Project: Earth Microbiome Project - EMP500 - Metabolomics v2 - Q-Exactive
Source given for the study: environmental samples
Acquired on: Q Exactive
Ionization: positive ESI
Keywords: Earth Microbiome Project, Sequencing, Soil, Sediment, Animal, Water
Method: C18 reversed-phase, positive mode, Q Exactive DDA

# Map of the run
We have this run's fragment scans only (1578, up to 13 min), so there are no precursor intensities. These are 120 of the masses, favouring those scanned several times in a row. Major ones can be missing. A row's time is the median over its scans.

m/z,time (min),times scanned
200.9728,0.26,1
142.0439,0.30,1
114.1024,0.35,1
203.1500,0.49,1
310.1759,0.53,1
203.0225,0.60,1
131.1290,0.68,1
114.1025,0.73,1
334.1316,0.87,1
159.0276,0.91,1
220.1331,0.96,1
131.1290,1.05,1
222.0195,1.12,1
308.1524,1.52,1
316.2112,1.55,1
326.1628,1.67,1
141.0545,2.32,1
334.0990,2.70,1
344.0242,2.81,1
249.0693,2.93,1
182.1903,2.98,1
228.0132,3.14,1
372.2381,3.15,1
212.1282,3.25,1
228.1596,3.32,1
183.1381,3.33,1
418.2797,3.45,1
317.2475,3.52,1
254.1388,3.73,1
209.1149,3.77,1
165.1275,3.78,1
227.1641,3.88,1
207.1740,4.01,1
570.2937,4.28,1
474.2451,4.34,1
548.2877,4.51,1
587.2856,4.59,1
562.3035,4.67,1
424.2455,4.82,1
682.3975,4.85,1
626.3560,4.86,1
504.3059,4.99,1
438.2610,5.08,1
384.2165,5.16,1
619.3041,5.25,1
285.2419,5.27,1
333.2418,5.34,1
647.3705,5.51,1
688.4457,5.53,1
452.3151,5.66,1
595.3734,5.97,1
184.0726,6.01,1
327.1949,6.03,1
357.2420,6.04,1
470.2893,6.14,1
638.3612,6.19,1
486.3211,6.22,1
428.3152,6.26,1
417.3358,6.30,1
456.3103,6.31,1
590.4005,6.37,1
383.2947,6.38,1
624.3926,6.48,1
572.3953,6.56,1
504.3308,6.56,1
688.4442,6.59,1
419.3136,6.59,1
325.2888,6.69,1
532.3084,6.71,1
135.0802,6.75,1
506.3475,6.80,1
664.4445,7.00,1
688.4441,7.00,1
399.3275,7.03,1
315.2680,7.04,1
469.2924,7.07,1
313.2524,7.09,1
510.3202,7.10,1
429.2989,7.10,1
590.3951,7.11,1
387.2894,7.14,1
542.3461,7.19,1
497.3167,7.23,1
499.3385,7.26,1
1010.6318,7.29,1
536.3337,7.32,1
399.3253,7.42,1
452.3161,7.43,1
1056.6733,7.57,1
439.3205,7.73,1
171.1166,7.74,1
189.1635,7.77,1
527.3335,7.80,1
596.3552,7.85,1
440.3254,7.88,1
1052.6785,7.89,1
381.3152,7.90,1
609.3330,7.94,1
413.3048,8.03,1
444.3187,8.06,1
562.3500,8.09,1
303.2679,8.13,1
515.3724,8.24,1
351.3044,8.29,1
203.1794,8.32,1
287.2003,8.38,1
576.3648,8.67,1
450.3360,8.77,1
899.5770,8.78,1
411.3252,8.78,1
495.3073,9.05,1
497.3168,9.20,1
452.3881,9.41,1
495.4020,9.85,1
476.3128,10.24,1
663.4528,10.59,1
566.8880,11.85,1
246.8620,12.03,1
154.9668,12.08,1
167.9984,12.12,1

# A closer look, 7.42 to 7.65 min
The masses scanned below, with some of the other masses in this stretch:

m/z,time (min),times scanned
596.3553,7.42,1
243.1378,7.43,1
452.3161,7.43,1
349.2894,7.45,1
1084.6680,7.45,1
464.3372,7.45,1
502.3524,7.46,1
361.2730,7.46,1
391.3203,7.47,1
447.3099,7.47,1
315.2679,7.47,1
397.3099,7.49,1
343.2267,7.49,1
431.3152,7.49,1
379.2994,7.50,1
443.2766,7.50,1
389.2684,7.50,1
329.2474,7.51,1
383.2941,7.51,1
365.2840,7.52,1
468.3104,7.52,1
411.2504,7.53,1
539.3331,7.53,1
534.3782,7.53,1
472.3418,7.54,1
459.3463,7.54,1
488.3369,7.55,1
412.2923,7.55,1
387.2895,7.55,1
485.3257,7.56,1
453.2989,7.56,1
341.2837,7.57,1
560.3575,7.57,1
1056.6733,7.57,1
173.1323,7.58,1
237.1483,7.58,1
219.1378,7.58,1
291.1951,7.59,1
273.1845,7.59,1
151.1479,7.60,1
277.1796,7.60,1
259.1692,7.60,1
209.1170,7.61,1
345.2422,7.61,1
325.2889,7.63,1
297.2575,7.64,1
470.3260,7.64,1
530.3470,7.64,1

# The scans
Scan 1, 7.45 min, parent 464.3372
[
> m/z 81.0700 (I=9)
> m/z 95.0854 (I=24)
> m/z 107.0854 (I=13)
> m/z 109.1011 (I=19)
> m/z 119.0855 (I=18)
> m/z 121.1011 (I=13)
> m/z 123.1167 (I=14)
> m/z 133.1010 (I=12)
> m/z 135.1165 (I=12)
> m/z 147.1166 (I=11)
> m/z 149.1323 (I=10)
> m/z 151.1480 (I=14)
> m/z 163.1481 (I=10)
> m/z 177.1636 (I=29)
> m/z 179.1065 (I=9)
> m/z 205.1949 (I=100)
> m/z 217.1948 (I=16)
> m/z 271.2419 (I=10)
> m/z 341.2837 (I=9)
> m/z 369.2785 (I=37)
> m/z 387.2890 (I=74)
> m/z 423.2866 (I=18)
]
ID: The ion is C27H46NO5+.
Fragment ions:
- 81.0700 C6H9+
- 95.0854 C7H11+
- 107.0854 C8H11+
- 109.1011 C8H13+
- 119.0855 C9H11+
- 147.1166 C11H15+
- 149.1323 C11H17+
- 151.1480 C11H19+
- 163.1481 C12H19+
- 177.1636 C13H21+
- 179.1065 C11H15O2+
- 205.1949 C15H25+
- 217.1948 C16H25+
- 271.2419 C20H31+
- 341.2837 C24H37O+
- 369.2785 C25H37O2+
- 387.2890 C25H39O3+

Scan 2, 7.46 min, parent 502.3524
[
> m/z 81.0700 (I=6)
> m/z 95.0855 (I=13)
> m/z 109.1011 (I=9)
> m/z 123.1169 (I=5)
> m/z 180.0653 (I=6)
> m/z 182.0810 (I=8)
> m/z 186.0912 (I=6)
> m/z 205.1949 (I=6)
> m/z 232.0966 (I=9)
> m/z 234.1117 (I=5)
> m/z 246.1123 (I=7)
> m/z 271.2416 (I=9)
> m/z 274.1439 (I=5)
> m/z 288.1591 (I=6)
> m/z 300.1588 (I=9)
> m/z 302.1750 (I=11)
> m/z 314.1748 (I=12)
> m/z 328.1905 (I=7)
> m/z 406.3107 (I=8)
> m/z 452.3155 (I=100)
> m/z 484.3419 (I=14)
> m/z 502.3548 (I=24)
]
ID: The ion is C30H48NO5+.
Fragment ions:
- 81.0700 C6H9+
- 95.0855 C7H11+
- 109.1011 C8H13+
- 180.0653 C9H10NO3+
- 182.0810 C9H12NO3+
- 186.0912 C12H12NO+
- 205.1949 C15H25+
- 232.0966 C13H14NO3+
- 234.1117 C13H16NO3+
- 246.1123 C14H16NO3+
- 271.2416 C20H31+
- 274.1439 C16H20NO3+
- 288.1591 C17H22NO3+
- 300.1588 C18H22NO3+
- 302.1750 C18H24NO3+
- 314.1748 C19H24NO3+
- 328.1905 C20H26NO3+
- 406.3107 C28H40NO+
- 452.3155 C29H42NO3+
- 484.3419 C30H46NO4+
- 502.3548 precursor

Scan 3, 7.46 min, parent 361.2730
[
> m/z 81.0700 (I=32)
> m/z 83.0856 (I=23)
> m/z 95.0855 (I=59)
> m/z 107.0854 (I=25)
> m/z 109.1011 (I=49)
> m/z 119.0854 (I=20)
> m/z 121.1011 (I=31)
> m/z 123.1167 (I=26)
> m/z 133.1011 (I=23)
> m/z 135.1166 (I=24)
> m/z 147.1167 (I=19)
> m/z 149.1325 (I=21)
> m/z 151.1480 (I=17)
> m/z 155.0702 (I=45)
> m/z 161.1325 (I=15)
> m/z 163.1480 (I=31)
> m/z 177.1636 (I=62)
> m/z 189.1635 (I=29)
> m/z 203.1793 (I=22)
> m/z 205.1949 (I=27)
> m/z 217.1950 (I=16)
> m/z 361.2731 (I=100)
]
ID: The ion is C23H37O3+.
Fragment ions:
- 81.0700 C6H9+
- 83.0856 C6H11+
- 95.0855 C7H11+
- 107.0854 C8H11+
- 109.1011 C8H13+
- 119.0854 C9H11+
- 147.1167 C11H15+
- 149.1325 C11H17+
- 151.1480 C11H19+
- 155.0702 C8H11O3+
- 161.1325 C12H17+
- 163.1480 C12H19+
- 177.1636 C13H21+
- 189.1635 C14H21+
- 203.1793 C15H23+
- 205.1949 C15H25+
- 217.1950 C16H25+
- 361.2731 precursor

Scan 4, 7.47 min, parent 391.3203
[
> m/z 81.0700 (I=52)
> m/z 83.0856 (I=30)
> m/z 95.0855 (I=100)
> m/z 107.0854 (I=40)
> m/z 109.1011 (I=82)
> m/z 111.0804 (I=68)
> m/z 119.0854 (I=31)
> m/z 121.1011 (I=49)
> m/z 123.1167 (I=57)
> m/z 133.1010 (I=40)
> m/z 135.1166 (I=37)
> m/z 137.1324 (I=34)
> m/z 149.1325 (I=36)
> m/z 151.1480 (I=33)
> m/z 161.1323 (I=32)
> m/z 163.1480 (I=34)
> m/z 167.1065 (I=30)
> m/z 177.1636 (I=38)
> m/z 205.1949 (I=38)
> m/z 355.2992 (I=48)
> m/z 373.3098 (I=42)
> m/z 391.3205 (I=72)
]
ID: Level 3: related to the [M+H-H2O]+ ion of Deoxycholic acid, CC(CCC(=O)O)C1CCC2C3CCC4CC(O)CCC4(C)C3CC(O)C12C, with +CH4 (+16.0313 Da). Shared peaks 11, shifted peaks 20. That gives C25H43O3+. Treat the relationship as a lead only.
Fragment ions:
- 81.0700 C6H9+
- 83.0856 C6H11+
- 95.0855 C7H11+
- 107.0854 C8H11+
- 109.1011 C8H13+
- 119.0854 C9H11+
- 137.1324 C10H17+
- 149.1325 C11H17+
- 151.1480 C11H19+
- 161.1323 C12H17+
- 163.1480 C12H19+
- 177.1636 C13H21+
- 205.1949 C15H25+
- 355.2992 C25H39O+
- 373.3098 C25H41O2+
- 391.3205 precursor

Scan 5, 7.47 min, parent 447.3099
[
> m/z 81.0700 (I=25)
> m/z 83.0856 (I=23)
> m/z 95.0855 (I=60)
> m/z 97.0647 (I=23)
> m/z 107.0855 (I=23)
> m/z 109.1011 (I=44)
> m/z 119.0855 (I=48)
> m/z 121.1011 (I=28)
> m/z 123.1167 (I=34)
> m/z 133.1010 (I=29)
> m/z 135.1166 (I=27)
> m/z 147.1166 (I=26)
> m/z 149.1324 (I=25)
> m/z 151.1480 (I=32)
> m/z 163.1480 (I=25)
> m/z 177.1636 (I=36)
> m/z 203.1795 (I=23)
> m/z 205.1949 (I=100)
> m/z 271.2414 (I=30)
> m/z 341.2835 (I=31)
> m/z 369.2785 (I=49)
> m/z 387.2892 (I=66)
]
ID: The ion is C27H43O5+.
Fragment ions:
- 81.0700 C6H9+
- 83.0856 C6H11+
- 95.0855 C7H11+
- 97.0647 C6H9O+
- 107.0855 C8H11+
- 109.1011 C8H13+
- 119.0855 C9H11+
- 147.1166 C11H15+
- 149.1324 C11H17+
- 151.1480 C11H19+
- 163.1480 C12H19+
- 177.1636 C13H21+
- 203.1795 C15H23+
- 205.1949 C15H25+
- 271.2414 C20H31+
- 341.2835 C24H37O+
- 369.2785 C25H37O2+
- 387.2892 C25H39O3+

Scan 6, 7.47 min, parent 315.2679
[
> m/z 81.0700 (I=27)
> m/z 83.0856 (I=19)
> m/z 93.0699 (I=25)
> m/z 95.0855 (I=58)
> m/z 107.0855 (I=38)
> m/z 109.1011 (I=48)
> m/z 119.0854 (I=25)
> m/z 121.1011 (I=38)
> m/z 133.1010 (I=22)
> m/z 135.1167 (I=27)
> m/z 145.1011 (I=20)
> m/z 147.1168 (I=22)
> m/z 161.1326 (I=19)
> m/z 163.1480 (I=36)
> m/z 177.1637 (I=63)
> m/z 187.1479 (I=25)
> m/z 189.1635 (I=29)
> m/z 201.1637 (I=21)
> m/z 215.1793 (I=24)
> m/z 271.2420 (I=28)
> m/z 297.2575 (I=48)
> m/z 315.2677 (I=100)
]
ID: The ion is C22H35O+.
Ranked candidates:
- Ganaxolone, CC(=O)C1CCC2C3CCC4CC(C)(O)CCC4(C)C3CCC12C as [M+H-H2O]+, p=22%
- CC(=O)C1CCC2C3CC=C4CC(C)CCC4(C)C3CCC12C as [M+H]+, p=19%
- CC(=O)C1CCC2C1(C)CCC1C3(C)CCC(O)CC3CCC12C as [M+H-H2O]+, p=7%
- CC=C1CCC2C3CCC4CC(C)(O)CCC4(C)C3CC(O)C12C as [M+H-H2O]+, p=7%
- CC(CO)C1CCC2C3CC=C4CC(O)CCC4(C)C3CCC12C as [M+H-H2O]+, p=7%
- not listed, p=38%
Fragment ions:
- 81.0700 C6H9+
- 83.0856 C6H11+
- 93.0699 C7H9+
- 95.0855 C7H11+
- 107.0855 C8H11+
- 109.1011 C8H13+
- 119.0854 C9H11+
- 145.1011 C11H13+
- 147.1168 C11H15+
- 161.1326 C12H17+
- 163.1480 C12H19+
- 177.1637 C13H21+
- 187.1479 C14H19+
- 189.1635 C14H21+
- 201.1637 C15H21+
- 215.1793 C16H23+
- 271.2420 C20H31+
- 297.2575 C22H33+
- 315.2677 precursor

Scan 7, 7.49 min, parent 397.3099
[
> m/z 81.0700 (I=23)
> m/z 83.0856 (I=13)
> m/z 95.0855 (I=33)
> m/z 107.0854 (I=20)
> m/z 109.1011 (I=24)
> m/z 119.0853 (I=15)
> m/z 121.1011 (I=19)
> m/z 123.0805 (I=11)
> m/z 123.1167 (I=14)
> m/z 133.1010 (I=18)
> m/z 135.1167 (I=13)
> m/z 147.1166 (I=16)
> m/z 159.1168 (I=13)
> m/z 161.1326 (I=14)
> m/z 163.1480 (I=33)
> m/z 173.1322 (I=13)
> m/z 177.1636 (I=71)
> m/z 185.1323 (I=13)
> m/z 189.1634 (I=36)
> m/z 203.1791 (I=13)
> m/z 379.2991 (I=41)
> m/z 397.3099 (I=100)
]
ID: The ion is C27H41O2+.
Fragment ions:
- 81.0700 C6H9+
- 83.0856 C6H11+
- 95.0855 C7H11+
- 107.0854 C8H11+
- 109.1011 C8H13+
- 119.0853 C9H11+
- 123.0805 C8H11O+
- 147.1166 C11H15+
- 159.1168 C12H15+
- 161.1326 C12H17+
- 163.1480 C12H19+
- 173.1322 C13H17+
- 177.1636 C13H21+
- 185.1323 C14H17+
- 189.1634 C14H21+
- 203.1791 C15H23+
- 379.2991 C27H39O+
- 397.3099 precursor

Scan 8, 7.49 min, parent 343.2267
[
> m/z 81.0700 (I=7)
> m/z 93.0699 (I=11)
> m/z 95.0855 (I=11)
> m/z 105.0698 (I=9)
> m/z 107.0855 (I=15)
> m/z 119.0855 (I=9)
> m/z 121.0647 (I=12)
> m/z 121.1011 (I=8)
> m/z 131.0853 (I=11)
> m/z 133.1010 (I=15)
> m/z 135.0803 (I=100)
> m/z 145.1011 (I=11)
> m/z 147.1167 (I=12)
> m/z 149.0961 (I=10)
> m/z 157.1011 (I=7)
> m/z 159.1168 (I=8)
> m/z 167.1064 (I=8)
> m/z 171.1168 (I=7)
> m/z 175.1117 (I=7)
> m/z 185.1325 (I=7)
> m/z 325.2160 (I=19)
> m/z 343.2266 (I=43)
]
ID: The ion is C22H31O3+.
Fragment ions:
- 81.0700 C6H9+
- 93.0699 C7H9+
- 95.0855 C7H11+
- 105.0698 C8H9+
- 107.0855 C8H11+
- 119.0855 C9H11+
- 121.0647 C8H9O+
- 131.0853 C10H11+
- 135.0803 C9H11O+
- 145.1011 C11H13+
- 147.1167 C11H15+
- 149.0961 C10H13O+
- 157.1011 C12H13+
- 159.1168 C12H15+
- 167.1064 C10H15O2+
- 171.1168 C13H15+
- 175.1117 C12H15O+
- 185.1325 C14H17+
- 325.2160 C22H29O2+
- 343.2266 precursor

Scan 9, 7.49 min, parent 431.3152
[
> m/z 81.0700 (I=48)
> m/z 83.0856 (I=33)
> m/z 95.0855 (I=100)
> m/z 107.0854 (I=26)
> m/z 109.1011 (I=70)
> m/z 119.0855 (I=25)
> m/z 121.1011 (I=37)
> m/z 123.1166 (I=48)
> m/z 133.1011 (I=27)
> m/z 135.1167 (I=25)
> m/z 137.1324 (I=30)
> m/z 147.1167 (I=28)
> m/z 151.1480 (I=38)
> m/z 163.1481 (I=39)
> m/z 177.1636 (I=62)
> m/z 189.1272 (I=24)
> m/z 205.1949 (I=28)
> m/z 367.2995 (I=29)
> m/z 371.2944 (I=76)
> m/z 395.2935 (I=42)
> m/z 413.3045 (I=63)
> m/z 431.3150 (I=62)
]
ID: The ion is C27H43O4+.
Fragment ions:
- 81.0700 C6H9+
- 83.0856 C6H11+
- 95.0855 C7H11+
- 107.0854 C8H11+
- 109.1011 C8H13+
- 119.0855 C9H11+
- 137.1324 C10H17+
- 147.1167 C11H15+
- 151.1480 C11H19+
- 163.1481 C12H19+
- 177.1636 C13H21+
- 189.1272 C13H17O+
- 205.1949 C15H25+
- 367.2995 C26H39O+
- 371.2944 C25H39O2+
- 395.2935 C27H39O2+
- 413.3045 C27H41O3+
- 431.3150 precursor

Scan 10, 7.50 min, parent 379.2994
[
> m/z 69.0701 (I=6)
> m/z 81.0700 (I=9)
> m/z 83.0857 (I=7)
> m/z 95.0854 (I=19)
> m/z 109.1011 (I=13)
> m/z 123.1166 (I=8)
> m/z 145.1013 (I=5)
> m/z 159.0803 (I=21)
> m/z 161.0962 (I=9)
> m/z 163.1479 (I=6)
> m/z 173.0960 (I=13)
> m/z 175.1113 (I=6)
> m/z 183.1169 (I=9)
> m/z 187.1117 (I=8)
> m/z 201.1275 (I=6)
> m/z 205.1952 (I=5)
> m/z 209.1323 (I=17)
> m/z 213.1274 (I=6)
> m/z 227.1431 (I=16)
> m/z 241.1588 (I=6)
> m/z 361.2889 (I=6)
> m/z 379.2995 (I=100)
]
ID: Tentative composition C27H39O+.
Fragment ions:
- 69.0701 C5H9+
- 81.0700 C6H9+
- 83.0857 C6H11+
- 95.0854 C7H11+
- 109.1011 C8H13+
- 145.1013 C11H13+
- 159.0803 C11H11O+
- 161.0962 C11H13O+
- 163.1479 C12H19+
- 173.0960 C12H13O+
- 175.1113 C12H15O+
- 183.1169 C14H15+
- 187.1117 C13H15O+
- 201.1275 C14H17O+
- 205.1952 C15H25+
- 209.1323 C16H17+
- 213.1274 C15H17O+
- 227.1431 C16H19O+
- 241.1588 C17H21O+
- 361.2889 C27H37+
- 379.2995 precursor

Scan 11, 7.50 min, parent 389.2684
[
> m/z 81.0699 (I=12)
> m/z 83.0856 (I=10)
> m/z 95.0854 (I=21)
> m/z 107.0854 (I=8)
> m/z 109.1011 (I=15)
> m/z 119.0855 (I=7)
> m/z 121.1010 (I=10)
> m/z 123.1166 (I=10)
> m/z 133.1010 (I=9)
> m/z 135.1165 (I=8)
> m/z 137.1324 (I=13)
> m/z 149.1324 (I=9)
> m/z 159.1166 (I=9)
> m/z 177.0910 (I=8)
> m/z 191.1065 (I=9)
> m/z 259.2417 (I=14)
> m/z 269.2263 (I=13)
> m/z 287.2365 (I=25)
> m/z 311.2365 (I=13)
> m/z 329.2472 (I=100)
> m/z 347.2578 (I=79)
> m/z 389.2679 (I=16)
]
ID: The ion is C24H37O4+.
Fragment ions:
- 81.0699 C6H9+
- 83.0856 C6H11+
- 95.0854 C7H11+
- 107.0854 C8H11+
- 109.1011 C8H13+
- 119.0855 C9H11+
- 137.1324 C10H17+
- 149.1324 C11H17+
- 159.1166 C12H15+
- 177.0910 C11H13O2+
- 191.1065 C12H15O2+
- 259.2417 C19H31+
- 269.2263 C20H29+
- 287.2365 C20H31O+
- 311.2365 C22H31O+
- 329.2472 C22H33O2+
- 347.2578 C22H35O3+
- 389.2679 precursor

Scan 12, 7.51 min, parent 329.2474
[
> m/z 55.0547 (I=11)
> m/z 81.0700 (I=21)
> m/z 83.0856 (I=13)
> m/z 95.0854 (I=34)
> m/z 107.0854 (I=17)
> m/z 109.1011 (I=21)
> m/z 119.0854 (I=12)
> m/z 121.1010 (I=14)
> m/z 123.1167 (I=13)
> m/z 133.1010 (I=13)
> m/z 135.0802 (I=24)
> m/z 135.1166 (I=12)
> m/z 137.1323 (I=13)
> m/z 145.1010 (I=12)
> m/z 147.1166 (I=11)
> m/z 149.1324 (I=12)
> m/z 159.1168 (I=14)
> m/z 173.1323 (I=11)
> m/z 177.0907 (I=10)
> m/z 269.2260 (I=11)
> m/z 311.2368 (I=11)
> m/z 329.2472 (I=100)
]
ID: The ion is C22H33O2+.
Fragment ions:
- 55.0547 C4H7+
- 81.0700 C6H9+
- 83.0856 C6H11+
- 95.0854 C7H11+
- 107.0854 C8H11+
- 109.1011 C8H13+
- 119.0854 C9H11+
- 135.0802 C9H11O+
- 137.1323 C10H17+
- 145.1010 C11H13+
- 147.1166 C11H15+
- 149.1324 C11H17+
- 159.1168 C12H15+
- 173.1323 C13H17+
- 177.0907 C11H13O2+
- 269.2260 C20H29+
- 311.2368 C22H31O+
- 329.2472 precursor

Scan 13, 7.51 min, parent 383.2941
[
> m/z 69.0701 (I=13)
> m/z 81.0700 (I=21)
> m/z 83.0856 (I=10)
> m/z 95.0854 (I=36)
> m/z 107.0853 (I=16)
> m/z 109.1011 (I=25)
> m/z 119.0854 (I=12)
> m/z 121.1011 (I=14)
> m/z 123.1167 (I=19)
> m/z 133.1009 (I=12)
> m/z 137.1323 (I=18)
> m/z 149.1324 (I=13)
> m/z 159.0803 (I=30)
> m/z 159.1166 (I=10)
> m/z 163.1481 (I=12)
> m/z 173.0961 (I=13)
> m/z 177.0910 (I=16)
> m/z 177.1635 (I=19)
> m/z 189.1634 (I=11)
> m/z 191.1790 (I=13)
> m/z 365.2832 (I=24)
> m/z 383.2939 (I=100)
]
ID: The ion is C26H39O2+.
Fragment ions:
- 69.0701 C5H9+
- 81.0700 C6H9+
- 83.0856 C6H11+
- 95.0854 C7H11+
- 107.0853 C8H11+
- 109.1011 C8H13+
- 119.0854 C9H11+
- 137.1323 C10H17+
- 149.1324 C11H17+
- 159.0803 C11H11O+
- 159.1166 C12H15+
- 163.1481 C12H19+
- 173.0961 C12H13O+
- 177.0910 C11H13O2+
- 177.1635 C13H21+
- 189.1634 C14H21+
- 191.1790 C14H23+
- 365.2832 C26H37O+
- 383.2939 precursor

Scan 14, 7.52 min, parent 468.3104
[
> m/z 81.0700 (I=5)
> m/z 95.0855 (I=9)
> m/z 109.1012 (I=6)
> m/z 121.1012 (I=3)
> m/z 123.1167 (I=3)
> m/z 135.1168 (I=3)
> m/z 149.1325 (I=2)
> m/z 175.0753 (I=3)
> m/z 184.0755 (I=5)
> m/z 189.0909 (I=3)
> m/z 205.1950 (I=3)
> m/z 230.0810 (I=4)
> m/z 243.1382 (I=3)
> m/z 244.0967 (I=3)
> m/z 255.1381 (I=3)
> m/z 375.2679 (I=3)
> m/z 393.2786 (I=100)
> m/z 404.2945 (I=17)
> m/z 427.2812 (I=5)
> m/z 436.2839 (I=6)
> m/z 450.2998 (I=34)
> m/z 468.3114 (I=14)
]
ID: The ion is C29H42NO4+.
Fragment ions:
- 81.0700 C6H9+
- 95.0855 C7H11+
- 109.1012 C8H13+
- 184.0755 C12H10NO+
- 230.0810 C13H12NO3+
- 393.2786 C27H37O2+
- 404.2945 C28H38NO+
- 436.2839 C28H38NO3+
- 450.2998 C29H40NO3+
- 468.3114 precursor

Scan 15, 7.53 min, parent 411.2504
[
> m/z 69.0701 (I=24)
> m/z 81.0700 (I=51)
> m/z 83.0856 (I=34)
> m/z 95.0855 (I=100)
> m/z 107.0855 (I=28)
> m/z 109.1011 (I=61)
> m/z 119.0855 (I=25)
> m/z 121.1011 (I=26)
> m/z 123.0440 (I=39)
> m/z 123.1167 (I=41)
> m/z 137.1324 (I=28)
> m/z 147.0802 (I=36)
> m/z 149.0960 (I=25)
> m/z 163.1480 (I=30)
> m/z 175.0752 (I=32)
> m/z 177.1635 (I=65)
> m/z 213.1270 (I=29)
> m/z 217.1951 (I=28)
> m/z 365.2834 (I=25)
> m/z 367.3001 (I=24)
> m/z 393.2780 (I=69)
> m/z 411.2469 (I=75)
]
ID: The ion is C24H36NaO4+. This ion alone may not settle the call.
Fragment ions:
- 69.0701 C5H9+
- 81.0700 C6H9+
- 83.0856 C6H11+
- 95.0855 C7H11+
- 107.0855 C8H11+
- 109.1011 C8H13+
- 119.0855 C9H11+
- 123.0440 C7H7O2+
- 137.1324 C10H17+
- 147.0802 C10H11O+
- 149.0960 C10H13O+
- 163.1480 C12H19+
- 175.0752 C11H11O2+
- 177.1635 C13H21+
- 213.1270 C15H17O+
- 217.1951 C16H25+
- 411.2469 precursor

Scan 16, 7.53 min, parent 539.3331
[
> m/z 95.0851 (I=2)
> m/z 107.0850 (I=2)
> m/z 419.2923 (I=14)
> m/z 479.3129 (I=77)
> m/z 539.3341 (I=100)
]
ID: C31H48NaO6+; most likely C31H48O6 as [M+Na]+. No structure assigned.
Ranked candidates for C31H48O6 [M+Na]+:
- CC(=O)OC1CC2C3CCC4=CC(=O)CCC4(C)C3CC(OC(C)=O)C2(C)C1C(C)(O)CCCC(C)C, p=13%
- CC(=O)OC1C=C2C(=O)CC3C(C(OC(C)=O)CC4(C)C(C(C)CCCC(C)(C)O)CCC34)C2(C)CC1, p=4%
- not listed, p=83%
Fragment ions:
- 419.2923 C27H40NaO2+
- 479.3129 C29H44NaO4+
- 539.3341 precursor

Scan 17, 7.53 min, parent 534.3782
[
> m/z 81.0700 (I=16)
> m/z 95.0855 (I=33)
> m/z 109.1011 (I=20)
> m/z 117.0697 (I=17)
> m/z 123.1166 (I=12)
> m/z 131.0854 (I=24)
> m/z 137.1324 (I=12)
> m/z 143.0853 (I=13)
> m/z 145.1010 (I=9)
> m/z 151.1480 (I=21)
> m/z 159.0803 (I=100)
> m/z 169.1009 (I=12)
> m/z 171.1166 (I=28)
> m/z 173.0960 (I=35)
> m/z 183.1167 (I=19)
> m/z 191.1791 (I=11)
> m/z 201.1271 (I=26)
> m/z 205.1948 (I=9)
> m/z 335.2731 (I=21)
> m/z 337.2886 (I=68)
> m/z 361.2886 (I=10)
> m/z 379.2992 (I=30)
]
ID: Comes out with scan 16, and together they fit one molecule, C31H48O6, as [M+Na]+ there and [M+NH4]+ here. That would make the ion C31H52NO6+.
Fragment ions:
- 81.0700 C6H9+
- 95.0855 C7H11+
- 109.1011 C8H13+
- 117.0697 C9H9+
- 131.0854 C10H11+
- 137.1324 C10H17+
- 143.0853 C11H11+
- 145.1010 C11H13+
- 151.1480 C11H19+
- 159.0803 C11H11O+
- 169.1009 C13H13+
- 171.1166 C13H15+
- 173.0960 C12H13O+
- 183.1167 C14H15+
- 191.1791 C14H23+
- 201.1271 C14H17O+
- 205.1948 C15H25+
- 337.2886 C25H37+

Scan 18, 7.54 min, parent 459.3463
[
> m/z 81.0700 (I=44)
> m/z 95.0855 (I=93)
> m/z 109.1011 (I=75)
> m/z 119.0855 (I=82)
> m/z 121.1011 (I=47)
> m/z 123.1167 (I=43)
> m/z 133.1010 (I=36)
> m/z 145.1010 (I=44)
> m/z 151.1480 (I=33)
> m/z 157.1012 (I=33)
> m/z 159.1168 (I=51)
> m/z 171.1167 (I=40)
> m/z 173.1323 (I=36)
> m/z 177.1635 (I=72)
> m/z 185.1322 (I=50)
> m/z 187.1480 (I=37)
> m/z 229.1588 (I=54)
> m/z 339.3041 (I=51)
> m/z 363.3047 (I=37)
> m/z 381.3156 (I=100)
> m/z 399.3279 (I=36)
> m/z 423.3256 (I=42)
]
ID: C29H47O4+; most likely C29H46O4 as [M+H]+. No structure assigned.
Fragment ions:
- 81.0700 C6H9+
- 95.0855 C7H11+
- 109.1011 C8H13+
- 119.0855 C9H11+
- 145.1010 C11H13+
- 151.1480 C11H19+
- 157.1012 C12H13+
- 159.1168 C12H15+
- 171.1167 C13H15+
- 173.1323 C13H17+
- 177.1635 C13H21+
- 185.1322 C14H17+
- 187.1480 C14H19+
- 229.1588 C16H21O+
- 339.3041 C25H39+
- 363.3047 C27H39+
- 381.3156 C27H41O+
- 423.3256 C29H43O2+

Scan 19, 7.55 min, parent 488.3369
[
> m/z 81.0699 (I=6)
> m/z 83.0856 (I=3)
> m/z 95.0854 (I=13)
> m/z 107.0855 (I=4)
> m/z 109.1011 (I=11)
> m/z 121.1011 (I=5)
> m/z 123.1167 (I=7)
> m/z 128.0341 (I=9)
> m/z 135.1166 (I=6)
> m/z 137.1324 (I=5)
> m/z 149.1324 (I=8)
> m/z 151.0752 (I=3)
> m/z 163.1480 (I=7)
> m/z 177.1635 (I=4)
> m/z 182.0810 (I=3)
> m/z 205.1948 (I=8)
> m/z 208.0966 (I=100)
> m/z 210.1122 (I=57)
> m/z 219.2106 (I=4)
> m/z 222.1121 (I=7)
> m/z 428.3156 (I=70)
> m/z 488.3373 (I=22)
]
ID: The ion is C29H46NO5+.
Fragment ions:
- 81.0699 C6H9+
- 95.0854 C7H11+
- 109.1011 C8H13+
- 128.0341 C5H6NO3+
- 137.1324 C10H17+
- 149.1324 C11H17+
- 163.1480 C12H19+
- 205.1948 C15H25+
- 208.0966 C11H14NO3+
- 210.1122 C11H16NO3+
- 222.1121 C12H16NO3+
- 428.3156 C27H42NO3+
- 488.3373 precursor

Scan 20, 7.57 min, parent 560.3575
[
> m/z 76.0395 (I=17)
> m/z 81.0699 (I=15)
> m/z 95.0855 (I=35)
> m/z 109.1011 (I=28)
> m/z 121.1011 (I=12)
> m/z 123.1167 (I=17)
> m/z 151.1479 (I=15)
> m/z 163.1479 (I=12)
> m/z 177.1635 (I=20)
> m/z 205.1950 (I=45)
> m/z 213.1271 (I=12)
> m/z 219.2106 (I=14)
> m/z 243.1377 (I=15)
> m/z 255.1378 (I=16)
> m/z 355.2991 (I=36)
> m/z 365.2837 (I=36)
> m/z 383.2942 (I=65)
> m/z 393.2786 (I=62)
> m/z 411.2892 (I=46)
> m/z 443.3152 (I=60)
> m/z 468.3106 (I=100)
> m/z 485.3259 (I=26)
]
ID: C32H50NO7+; most likely C32H49NO7 as [M+H]+. No structure assigned.
Fragment ions:
- 76.0395 C2H6NO2+
- 81.0699 C6H9+
- 95.0855 C7H11+
- 109.1011 C8H13+
- 151.1479 C11H19+
- 163.1479 C12H19+
- 177.1635 C13H21+
- 205.1950 C15H25+
- 213.1271 C15H17O+
- 219.2106 C16H27+
- 243.1377 C16H19O2+
- 255.1378 C17H19O2+
- 355.2991 C25H39O+
- 365.2837 C26H37O+
- 383.2942 C26H39O2+
- 393.2786 C27H37O2+
- 411.2892 C27H39O3+
- 443.3152 C28H43O4+
- 468.3106 C29H42NO4+
- 485.3259 C30H45O5+

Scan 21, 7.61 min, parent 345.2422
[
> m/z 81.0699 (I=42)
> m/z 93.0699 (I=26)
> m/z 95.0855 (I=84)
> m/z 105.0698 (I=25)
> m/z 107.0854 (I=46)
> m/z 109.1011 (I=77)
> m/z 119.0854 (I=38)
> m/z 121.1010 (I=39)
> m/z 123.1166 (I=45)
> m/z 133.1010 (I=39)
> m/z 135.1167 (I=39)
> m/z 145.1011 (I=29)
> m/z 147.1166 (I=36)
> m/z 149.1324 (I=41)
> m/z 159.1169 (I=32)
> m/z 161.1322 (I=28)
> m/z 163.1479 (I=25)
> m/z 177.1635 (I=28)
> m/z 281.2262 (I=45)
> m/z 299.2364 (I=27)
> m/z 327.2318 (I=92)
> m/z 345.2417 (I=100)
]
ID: Level 3: related to the [M+H-H2O]+ ion of Deoxycholic acid, CC(CCC(=O)O)C1CCC2C3CCC4CC(O)CCC4(C)C3CC(O)C12C, with -C2H6 (-30.0470 Da). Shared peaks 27, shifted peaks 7. Ion formula C22H33O3+. Treat the relationship as a lead only.
Fragment ions:
- 81.0699 C6H9+
- 93.0699 C7H9+
- 95.0855 C7H11+
- 105.0698 C8H9+
- 107.0854 C8H11+
- 109.1011 C8H13+
- 119.0854 C9H11+
- 145.1011 C11H13+
- 147.1166 C11H15+
- 149.1324 C11H17+
- 159.1169 C12H15+
- 161.1322 C12H17+
- 163.1479 C12H19+
- 281.2262 C21H29+
- 327.2318 C22H31O2+
- 345.2417 precursor

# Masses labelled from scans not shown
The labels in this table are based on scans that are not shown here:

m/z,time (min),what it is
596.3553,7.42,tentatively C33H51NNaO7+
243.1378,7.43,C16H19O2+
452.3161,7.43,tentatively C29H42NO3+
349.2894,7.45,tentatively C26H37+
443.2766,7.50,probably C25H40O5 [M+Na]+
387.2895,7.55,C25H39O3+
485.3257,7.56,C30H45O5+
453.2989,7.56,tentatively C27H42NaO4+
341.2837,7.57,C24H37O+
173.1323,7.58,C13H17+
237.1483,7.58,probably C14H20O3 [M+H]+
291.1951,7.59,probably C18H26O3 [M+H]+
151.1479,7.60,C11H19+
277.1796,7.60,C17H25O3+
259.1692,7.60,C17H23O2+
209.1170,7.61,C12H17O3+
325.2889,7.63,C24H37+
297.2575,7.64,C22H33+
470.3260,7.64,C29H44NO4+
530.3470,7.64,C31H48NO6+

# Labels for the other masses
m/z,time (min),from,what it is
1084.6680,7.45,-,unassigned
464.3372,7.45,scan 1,C27H46NO5+
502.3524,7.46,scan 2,C30H48NO5+
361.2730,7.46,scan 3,C23H37O3+
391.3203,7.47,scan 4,C25H43O3+
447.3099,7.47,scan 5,C27H43O5+
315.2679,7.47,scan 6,C22H35O+
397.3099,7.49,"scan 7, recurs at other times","C27H41O2+ (perhaps background, or a peak's tail)"
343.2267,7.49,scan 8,C22H31O3+
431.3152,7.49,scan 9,C27H43O4+
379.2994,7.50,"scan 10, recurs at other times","tentatively C27H39O+ (perhaps background, or a peak's tail)"
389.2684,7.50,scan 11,C24H37O4+
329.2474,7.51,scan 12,C22H33O2+
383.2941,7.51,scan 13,C26H39O2+
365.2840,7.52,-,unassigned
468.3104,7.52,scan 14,C29H42NO4+
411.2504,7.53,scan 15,probably C24H36NaO4+
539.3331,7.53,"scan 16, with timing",probably [M+Na]+ of the molecule that gives 534.3782 (C31H48O6)
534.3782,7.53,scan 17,probably C31H48O6 [M+NH4]+
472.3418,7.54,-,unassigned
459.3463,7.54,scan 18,probably C29H46O4 [M+H]+
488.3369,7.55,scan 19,C29H46NO5+
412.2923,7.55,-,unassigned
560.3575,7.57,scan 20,probably C32H49NO7 [M+H]+
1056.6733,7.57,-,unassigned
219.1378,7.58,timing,probably [M+H-H2O]+ of the molecule that gives 237.1483 (C14H20O3)
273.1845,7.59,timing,probably [M+H-H2O]+ of the molecule that gives 291.1951 (C18H26O3)
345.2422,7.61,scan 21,C22H33O3+

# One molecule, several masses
- At 7.53 min, 2 masses probably come from one molecule, C31H48O6: 534.3782 [M+NH4]+ and 539.3331 [M+Na]+.
- At 7.58 min, 2 masses probably come from one molecule, C14H20O3: 237.1483 [M+H]+ and 219.1378 [M+H-H2O]+.
- At 7.59 min, 2 masses probably come from one molecule, C18H26O3: 291.1951 [M+H]+ and 273.1845 [M+H-H2O]+.